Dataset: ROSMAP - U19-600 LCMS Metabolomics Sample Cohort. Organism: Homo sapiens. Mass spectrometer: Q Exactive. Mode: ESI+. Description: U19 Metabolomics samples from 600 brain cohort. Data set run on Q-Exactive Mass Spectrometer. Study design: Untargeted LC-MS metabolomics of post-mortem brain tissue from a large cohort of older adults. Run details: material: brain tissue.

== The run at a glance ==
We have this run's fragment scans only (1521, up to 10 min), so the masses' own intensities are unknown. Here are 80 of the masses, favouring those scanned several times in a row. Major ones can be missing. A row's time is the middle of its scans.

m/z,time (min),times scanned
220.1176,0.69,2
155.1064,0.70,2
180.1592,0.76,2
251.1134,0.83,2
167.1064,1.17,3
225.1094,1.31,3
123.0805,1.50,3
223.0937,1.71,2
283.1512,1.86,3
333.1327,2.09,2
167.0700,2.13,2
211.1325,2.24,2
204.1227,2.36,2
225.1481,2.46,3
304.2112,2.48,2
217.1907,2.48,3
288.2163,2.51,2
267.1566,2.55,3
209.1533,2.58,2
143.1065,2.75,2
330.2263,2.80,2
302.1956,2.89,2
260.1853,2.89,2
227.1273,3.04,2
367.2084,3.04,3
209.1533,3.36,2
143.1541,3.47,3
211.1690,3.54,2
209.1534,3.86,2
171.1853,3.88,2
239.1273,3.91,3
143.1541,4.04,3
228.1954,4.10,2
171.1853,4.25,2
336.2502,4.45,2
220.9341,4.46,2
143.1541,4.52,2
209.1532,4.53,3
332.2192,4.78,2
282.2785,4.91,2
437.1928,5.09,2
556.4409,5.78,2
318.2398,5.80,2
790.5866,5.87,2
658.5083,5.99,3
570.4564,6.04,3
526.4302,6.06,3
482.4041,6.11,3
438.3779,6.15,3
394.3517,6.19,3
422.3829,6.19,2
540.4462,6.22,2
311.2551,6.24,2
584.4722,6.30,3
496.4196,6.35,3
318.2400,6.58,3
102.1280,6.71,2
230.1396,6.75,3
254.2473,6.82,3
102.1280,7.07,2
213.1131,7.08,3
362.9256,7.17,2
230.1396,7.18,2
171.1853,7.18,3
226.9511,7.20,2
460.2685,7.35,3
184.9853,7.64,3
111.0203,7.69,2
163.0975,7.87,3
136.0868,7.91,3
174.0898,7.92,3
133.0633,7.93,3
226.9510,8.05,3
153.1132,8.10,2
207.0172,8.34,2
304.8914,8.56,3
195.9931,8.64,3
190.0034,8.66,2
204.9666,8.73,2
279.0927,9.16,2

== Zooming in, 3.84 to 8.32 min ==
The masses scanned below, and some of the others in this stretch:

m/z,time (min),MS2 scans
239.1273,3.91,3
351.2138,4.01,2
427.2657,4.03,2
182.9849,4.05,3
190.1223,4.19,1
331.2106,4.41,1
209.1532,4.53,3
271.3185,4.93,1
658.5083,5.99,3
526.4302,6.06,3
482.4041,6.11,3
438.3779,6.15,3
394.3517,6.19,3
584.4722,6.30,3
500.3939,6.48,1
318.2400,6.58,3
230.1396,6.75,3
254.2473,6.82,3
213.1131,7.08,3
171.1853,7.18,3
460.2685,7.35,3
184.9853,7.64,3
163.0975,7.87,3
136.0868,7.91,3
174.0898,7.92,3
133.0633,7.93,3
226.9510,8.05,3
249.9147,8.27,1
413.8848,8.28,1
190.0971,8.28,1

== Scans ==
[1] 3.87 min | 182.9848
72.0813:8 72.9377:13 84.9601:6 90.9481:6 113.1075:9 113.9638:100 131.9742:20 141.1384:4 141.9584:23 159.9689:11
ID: Likely inorganic or metal-containing ion.

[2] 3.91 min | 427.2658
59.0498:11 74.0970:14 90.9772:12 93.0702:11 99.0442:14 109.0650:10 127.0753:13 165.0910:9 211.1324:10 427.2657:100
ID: C21H40NaO7+; most likely C21H40O7 as [M+Na]+. No structure assigned. Another ion of the same compound would help confirm this.
Annotated peaks:
- 59.0498 C3H7O+
- 93.0702 C7H9+
- 99.0442 C5H7O2+
- 109.0650 C7H9O+
- 127.0753 C7H11O2+
- 165.0910 C10H13O2+
- 211.1324 C12H19O3+
- 427.2657 C21H40NaO7+ (precursor)

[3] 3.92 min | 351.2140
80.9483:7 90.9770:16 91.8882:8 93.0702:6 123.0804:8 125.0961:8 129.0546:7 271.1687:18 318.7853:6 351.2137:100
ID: C18H32NaO5+; most likely C18H32O5 as [M+Na]+. No structure assigned. Another ion of the same compound would help confirm this.
Annotated peaks:
- 93.0702 C7H9+
- 123.0804 C8H11O+
- 125.0961 C8H13O+
- 129.0546 C6H9O3+
- 351.2137 C18H32NaO5+ (precursor)

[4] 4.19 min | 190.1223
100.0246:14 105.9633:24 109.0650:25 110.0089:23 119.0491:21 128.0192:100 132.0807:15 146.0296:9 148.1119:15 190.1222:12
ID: C12H16NO+; most likely C12H15NO as [M+H]+. No structure assigned. Some main peaks are unassigned, so the spectrum may be mixed.

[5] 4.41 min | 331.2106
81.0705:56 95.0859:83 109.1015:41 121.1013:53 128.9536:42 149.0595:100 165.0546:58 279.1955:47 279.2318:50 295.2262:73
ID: Tentative composition C17H31O6+.
Annotated peaks:
- 81.0705 C6H9+
- 95.0859 C7H11+
- 109.1015 C8H13+
- 121.1013 C9H13+
- 149.0595 C9H9O2+
- 165.0546 C9H9O3+

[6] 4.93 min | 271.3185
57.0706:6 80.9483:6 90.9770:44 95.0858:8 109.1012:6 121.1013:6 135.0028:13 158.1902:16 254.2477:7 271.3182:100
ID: No formula scored well. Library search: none.

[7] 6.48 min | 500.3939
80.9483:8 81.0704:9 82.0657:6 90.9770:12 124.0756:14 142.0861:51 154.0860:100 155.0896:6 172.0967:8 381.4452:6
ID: Candidate ion formulas, none certain: C28H54NO6+, score 0.63. Assuming C28H54NO6+: assigned ions: 172.0967 C8H14NO3+, 154.0860 C8H12NO2+, 142.0861 C7H12NO2+, 124.0756 C7H10NO+, 82.0657 C5H8N+, 81.0704 C6H9+. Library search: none.

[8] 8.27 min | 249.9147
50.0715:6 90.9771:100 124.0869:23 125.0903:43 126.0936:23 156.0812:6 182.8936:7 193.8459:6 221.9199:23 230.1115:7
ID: Likely inorganic or metal-containing ion.

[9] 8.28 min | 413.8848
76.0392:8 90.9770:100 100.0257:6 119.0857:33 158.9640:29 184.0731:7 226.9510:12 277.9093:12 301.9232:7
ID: Likely inorganic or metal-containing ion.

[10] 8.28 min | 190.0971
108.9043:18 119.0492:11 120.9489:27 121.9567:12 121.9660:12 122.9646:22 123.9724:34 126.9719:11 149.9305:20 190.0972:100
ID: Likely inorganic or metal-containing ion. This scan alone may not settle the call.

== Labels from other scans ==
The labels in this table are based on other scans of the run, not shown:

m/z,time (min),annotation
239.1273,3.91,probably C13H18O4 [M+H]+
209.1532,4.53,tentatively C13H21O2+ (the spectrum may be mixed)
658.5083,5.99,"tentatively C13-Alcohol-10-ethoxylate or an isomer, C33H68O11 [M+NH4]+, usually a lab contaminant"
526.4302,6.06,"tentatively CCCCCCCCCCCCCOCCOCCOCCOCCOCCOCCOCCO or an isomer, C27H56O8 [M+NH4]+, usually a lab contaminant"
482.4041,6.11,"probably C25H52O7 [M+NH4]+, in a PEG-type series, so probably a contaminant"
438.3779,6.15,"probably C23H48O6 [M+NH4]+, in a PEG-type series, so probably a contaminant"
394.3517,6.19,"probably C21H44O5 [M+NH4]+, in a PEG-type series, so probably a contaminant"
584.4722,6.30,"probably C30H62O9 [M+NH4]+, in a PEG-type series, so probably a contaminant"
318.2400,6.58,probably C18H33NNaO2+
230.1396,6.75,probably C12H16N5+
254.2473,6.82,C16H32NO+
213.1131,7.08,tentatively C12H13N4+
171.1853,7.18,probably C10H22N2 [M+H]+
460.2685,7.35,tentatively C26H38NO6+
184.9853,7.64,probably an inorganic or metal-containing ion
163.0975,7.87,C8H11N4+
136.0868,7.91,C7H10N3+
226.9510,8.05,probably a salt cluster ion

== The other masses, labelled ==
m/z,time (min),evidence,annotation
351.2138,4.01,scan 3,probably C18H32O5 [M+Na]+
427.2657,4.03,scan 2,probably C21H40O7 [M+Na]+
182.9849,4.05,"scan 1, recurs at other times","probably an inorganic or metal-containing ion (perhaps background, or a peak's tail)"
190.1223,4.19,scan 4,probably C12H15NO [M+H]+ (the spectrum may be mixed)
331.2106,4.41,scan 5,tentatively C17H31O6+
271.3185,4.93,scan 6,no label
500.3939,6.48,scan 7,no label
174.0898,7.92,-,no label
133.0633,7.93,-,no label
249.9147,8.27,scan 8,probably an inorganic or metal-containing ion
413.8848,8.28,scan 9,probably an inorganic or metal-containing ion
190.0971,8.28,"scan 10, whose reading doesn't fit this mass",no label